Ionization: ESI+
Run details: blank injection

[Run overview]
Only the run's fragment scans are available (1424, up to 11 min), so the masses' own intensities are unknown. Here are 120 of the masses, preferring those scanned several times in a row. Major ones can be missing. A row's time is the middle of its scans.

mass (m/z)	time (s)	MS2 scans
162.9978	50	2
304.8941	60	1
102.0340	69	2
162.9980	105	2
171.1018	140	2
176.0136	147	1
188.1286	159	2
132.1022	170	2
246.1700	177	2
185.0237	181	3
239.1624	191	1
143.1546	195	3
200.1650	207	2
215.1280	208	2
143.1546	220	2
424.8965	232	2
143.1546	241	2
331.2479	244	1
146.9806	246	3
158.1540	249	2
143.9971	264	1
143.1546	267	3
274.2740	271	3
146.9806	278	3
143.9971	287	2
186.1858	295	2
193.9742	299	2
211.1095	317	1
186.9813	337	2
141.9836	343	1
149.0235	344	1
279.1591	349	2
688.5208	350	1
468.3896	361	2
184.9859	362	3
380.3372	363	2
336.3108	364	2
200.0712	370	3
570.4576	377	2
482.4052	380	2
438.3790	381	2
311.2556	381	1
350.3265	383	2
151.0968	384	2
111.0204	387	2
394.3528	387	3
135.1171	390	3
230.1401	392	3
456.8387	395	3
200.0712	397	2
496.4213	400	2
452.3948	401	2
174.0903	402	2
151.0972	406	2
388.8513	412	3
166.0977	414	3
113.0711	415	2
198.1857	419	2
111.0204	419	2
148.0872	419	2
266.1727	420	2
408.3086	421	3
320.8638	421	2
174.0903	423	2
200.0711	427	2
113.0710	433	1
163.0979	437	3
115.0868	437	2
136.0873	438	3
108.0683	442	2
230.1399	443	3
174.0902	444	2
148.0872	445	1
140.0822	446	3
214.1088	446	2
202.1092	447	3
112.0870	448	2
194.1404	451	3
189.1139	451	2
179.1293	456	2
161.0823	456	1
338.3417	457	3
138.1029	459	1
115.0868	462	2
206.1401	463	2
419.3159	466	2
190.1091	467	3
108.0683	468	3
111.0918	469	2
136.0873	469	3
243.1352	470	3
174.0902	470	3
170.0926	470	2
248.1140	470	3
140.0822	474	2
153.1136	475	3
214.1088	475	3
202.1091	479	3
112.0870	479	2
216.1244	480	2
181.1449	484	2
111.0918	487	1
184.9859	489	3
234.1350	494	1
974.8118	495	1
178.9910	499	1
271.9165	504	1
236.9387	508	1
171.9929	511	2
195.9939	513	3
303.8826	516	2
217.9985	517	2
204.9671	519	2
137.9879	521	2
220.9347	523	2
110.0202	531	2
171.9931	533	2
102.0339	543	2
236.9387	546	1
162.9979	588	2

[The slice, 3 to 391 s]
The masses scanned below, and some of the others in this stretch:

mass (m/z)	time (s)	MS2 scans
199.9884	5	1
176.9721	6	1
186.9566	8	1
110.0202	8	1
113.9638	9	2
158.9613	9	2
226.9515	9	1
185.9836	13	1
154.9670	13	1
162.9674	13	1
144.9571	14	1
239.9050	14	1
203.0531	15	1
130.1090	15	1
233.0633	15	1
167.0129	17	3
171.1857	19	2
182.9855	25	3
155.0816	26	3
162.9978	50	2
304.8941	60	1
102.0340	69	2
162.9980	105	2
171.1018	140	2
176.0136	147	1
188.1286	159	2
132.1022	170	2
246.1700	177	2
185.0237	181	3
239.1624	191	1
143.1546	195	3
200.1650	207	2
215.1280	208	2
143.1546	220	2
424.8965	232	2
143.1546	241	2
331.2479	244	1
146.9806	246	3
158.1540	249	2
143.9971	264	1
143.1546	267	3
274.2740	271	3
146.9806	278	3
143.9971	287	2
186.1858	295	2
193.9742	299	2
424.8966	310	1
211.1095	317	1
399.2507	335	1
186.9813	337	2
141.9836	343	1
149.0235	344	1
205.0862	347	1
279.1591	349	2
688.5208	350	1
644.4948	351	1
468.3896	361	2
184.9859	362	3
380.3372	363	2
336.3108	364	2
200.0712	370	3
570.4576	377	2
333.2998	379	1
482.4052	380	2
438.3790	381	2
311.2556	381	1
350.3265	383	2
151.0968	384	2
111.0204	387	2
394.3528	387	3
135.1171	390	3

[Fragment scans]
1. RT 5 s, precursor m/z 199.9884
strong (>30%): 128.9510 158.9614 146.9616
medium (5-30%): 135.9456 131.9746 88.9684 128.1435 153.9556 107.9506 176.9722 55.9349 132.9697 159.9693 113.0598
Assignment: Likely inorganic or metal-containing ion.

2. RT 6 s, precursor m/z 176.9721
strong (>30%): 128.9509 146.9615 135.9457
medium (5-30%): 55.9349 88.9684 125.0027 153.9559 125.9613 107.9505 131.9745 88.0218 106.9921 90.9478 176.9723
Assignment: Likely inorganic or metal-containing ion.

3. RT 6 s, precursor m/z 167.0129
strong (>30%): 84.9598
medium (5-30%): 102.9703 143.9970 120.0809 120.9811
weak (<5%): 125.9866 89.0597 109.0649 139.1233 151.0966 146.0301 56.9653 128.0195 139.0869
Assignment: Likely inorganic or metal-containing ion.

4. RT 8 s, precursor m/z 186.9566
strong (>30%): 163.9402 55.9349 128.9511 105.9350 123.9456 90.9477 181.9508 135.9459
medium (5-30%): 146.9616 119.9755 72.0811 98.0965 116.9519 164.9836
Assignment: Likely inorganic or metal-containing ion.

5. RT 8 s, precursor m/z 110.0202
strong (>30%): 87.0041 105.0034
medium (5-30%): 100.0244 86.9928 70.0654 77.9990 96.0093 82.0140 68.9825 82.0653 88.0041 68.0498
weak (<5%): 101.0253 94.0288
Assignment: Likely inorganic or metal-containing ion.

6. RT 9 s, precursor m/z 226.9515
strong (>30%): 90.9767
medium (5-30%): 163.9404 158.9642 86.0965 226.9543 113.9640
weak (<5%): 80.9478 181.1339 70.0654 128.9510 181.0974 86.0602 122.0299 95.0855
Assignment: Likely salt cluster ion.

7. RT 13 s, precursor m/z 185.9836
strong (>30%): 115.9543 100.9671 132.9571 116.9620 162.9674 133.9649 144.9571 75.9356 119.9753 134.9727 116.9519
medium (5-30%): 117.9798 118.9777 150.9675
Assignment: Likely inorganic or metal-containing ion.

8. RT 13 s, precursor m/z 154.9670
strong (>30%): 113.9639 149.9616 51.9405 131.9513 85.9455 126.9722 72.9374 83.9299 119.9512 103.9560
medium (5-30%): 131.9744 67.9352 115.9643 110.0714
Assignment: Likely inorganic or metal-containing ion.

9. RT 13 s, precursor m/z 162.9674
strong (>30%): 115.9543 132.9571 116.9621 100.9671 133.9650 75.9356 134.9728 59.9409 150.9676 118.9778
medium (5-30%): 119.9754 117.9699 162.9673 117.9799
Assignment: Likely inorganic or metal-containing ion.

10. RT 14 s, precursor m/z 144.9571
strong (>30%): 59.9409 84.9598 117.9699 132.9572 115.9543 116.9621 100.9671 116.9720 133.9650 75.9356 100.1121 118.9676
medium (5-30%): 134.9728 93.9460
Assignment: Likely inorganic or metal-containing ion.

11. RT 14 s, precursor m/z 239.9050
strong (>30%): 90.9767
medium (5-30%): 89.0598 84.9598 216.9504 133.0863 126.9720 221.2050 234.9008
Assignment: Likely inorganic or metal-containing ion.

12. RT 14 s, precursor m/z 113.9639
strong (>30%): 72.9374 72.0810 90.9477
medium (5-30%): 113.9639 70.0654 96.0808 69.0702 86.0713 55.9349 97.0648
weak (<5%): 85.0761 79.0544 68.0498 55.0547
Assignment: Likely iron adduct ion: FeC2H4NO+. A better scan would help confirm this.

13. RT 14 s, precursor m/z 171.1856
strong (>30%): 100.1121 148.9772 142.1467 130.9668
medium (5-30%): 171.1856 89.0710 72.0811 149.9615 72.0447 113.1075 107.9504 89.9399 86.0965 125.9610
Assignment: C10H23N2+; most likely C10H22N2 as [M+H]+. No structure assigned.
Annotated peaks:
- 72.0811 C4H10N+ loss of C6H13N
- 86.0965 C5H12N+ loss of C5H11N
- 100.1121 C6H14N+ loss of C4H9N
- 113.1075 C6H13N2+ loss of C4H10
- 171.1856 precursor

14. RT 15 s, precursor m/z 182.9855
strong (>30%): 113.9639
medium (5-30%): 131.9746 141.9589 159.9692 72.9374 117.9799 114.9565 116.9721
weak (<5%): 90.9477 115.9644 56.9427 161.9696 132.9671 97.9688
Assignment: Likely inorganic or metal-containing ion.

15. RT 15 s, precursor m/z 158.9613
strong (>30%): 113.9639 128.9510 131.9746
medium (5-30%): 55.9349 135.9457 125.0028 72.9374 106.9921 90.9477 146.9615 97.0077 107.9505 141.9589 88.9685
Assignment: Likely salt cluster ion.

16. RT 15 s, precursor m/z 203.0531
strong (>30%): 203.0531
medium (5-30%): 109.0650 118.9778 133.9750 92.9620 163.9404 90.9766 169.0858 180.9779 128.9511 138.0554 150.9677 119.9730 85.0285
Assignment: Ion formula probably C6H12NaO6+. The call may need more than this one scan.

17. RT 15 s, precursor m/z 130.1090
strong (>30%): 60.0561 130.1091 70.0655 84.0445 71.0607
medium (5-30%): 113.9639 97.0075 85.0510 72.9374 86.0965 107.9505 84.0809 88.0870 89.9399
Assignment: C4H12N5+; most likely C4H11N5 as [M+H]+. No structure assigned.

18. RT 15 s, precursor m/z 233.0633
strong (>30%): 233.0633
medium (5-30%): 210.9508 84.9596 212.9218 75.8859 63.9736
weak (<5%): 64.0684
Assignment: Ion formula C7H14NaO7+; adduct and structure open. Another ion of the same compound would help confirm this.

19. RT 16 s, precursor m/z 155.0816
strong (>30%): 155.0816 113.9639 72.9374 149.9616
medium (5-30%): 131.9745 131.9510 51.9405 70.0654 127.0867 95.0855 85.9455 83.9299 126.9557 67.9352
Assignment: C7H11N2O2+; most likely C7H10N2O2 as [M+H]+. No structure assigned. Some main peaks are unassigned, so the spectrum may be mixed.

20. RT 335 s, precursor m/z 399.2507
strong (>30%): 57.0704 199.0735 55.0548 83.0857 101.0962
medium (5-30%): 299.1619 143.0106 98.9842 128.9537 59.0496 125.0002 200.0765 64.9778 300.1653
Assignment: Ion formula C18H40O7P+; adduct and structure open. Class: Organic phosphoric acids and derivatives.
Annotated peaks:
- 55.0548 C4H7+
- 57.0704 C4H9+
- 59.0496 C3H7O+
- 83.0857 C6H11+
- 98.9842 H4O4P+
- 101.0962 C6H13O+
- 125.0002 C2H6O4P+
- 143.0106 C2H8O5P+
- 199.0735 C6H16O5P+
- 299.1619 C12H28O6P+

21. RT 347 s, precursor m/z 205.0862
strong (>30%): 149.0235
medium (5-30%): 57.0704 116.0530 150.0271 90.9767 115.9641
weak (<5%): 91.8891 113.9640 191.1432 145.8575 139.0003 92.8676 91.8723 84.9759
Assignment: Ion formula C12H13O3+; adduct and structure open.
Possible structures for C12H14O4 [M+H-H2O]+ (probability):
- Diethyl phthalate, CCOC(=O)c1ccccc1C(=O)OCC, p=0.22
- Monobutyl phthalate, CCCCOC(=O)c1ccccc1C(=O)O, p=0.09
- something else, p=0.69
Annotated peaks:
- 57.0704 C4H9+
- 149.0235 C8H5O3+ loss of C4H8

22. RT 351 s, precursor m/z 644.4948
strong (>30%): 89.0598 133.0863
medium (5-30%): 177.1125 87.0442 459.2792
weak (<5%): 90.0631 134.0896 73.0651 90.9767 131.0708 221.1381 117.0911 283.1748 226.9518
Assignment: C32H70NO11+; most likely C32H66O11 as [M+NH4]+. No structure assigned. Class: Organooxygen compounds.
Possible structures for C32H66O11 [M+NH4]+ (probability):
- CCCCCCCCCCCCOCCOCCOCCOCCOCCOCCOCCOCCOCCOCCO, p=0.37
- CC(C)CC(C)CC(CC(C)C)OCCOCCOCCOCCOCCOCCOCCOCCOCCOCCO, p=0.06
- CCCCCCCCCCC(C)OCCOCCOCCOCCOCCOCCOCCOCCOCCOCCO (in silico), p=0.04
- something else, p=0.53
Annotated peaks:
- 87.0442 C4H7O2+
- 89.0598 C4H9O2+
- 133.0863 C6H13O3+
- 177.1125 C8H17O4+
- 459.2792 C20H43O11+

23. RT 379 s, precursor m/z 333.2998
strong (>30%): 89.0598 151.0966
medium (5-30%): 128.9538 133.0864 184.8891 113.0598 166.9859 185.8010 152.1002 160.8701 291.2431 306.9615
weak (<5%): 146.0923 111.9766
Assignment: [M+H]+ of C19H40O4; a weak lead is 2-[2-(2-tridecoxyethoxy)ethoxy]ethanol, CCCCCCCCCCCCCOCCOCCOCCO or something close to it. Class: Organooxygen compounds. A better scan would help confirm this.
Annotated peaks:
- 113.0598 C6H9O2+
- 151.0966 C6H15O4+

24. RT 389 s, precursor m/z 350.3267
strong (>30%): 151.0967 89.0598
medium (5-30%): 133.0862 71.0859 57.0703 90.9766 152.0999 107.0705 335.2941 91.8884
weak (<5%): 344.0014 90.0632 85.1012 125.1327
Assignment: Comes out with scan 23, and together they fit one molecule, C19H40O4, as [M+H]+ there and [M+NH4]+ here. That would make the ion C19H44NO4+.
Possible structures for C19H40O4 [M+NH4]+ (probability):
- 2-[2-(2-tridecoxyethoxy)ethoxy]ethanol, CCCCCCCCCCCCCOCCOCCOCCO, p=0.50
- 2-[2-(2-tridecan-2-yloxyethoxy)ethoxy]ethanol, CCCCCCCCCCCC(C)OCCOCCOCCO, p=0.09
- something else, p=0.41
Annotated peaks:
- 57.0703 C4H9+
- 71.0859 C5H11+
- 107.0705 C4H11O3+
- 151.0967 C6H15O4+

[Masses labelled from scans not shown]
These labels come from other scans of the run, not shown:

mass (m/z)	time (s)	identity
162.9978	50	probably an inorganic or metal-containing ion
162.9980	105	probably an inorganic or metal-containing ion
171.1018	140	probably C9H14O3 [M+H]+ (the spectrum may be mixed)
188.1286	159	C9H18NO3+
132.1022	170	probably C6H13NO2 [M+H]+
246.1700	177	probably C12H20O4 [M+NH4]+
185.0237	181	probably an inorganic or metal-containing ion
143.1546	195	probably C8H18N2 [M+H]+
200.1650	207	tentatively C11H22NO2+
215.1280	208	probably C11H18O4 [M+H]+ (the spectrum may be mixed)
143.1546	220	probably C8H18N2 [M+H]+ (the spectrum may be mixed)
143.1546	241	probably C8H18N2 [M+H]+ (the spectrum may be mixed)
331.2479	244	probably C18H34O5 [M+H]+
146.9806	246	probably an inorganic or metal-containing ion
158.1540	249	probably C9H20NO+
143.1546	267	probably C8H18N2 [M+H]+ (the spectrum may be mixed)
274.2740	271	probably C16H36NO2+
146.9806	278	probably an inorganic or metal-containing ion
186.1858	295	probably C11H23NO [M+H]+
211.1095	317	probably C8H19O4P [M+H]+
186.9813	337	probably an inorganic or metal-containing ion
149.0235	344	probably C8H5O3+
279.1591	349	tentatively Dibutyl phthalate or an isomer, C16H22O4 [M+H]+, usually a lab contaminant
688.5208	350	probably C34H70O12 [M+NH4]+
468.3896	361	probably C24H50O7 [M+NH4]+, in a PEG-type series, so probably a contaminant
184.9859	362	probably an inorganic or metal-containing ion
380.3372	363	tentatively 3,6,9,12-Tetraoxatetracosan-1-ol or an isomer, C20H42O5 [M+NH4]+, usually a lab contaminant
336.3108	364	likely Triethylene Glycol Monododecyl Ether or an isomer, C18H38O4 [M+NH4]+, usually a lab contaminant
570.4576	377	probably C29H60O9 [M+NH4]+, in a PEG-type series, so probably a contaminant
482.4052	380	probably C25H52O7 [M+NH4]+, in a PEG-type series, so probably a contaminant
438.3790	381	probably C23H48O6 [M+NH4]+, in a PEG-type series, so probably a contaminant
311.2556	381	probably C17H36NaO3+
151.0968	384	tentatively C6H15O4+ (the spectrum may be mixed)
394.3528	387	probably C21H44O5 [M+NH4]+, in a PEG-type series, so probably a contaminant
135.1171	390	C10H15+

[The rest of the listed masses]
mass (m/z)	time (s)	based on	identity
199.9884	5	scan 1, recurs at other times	probably an inorganic or metal-containing ion (perhaps background, or a peak's tail)
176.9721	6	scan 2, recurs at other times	probably an inorganic or metal-containing ion (perhaps background, or a peak's tail)
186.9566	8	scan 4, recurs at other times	probably an inorganic or metal-containing ion (perhaps background, or a peak's tail)
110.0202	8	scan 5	probably an inorganic or metal-containing ion
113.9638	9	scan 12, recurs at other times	probably an iron adduct ion (perhaps background, or a peak's tail)
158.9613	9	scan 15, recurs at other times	probably a salt cluster ion (perhaps background, or a peak's tail)
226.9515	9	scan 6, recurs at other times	probably a salt cluster ion (perhaps background, or a peak's tail)
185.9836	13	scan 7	probably an inorganic or metal-containing ion
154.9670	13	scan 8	probably an inorganic or metal-containing ion
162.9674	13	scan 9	probably an inorganic or metal-containing ion
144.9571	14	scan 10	probably an inorganic or metal-containing ion
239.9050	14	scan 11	probably an inorganic or metal-containing ion
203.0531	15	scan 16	tentatively C6H12NaO6+
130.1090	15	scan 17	probably C4H11N5 [M+H]+
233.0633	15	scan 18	probably C7H14NaO7+
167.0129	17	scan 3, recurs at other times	probably an inorganic or metal-containing ion (perhaps background, or a peak's tail)
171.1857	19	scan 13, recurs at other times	probably C10H22N2 [M+H]+ (perhaps background, or a peak's tail)
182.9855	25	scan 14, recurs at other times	probably an inorganic or metal-containing ion (perhaps background, or a peak's tail)
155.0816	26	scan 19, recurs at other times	probably C7H10N2O2 [M+H]+ (the spectrum may be mixed) (perhaps background, or a peak's tail)
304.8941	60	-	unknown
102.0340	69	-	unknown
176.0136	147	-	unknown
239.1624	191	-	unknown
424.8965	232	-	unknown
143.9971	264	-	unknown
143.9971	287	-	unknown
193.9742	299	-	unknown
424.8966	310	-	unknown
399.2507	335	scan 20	C18H40O7P+
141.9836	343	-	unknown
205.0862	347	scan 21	C12H13O3+
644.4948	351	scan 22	probably C32H66O11 [M+NH4]+
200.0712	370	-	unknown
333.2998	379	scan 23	tentatively 2-[2-(2-tridecoxyethoxy)ethoxy]ethanol or an isomer, C19H40O4 [M+H]+, usually a lab contaminant
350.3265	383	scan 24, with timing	probably [M+NH4]+ of the molecule that gives 333.2998 (tentatively 2-[2-(2-tridecoxyethoxy)ethoxy]ethanol or an isomer), usually a lab contaminant
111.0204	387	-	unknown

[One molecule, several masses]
- At 379 s, 2 masses probably come from one molecule, tentatively 2-[2-(2-tridecoxyethoxy)ethoxy]ethanol or an isomer (C19H40O4), usually a lab contaminant: 333.2998 [M+H]+ and 350.3265 [M+NH4]+.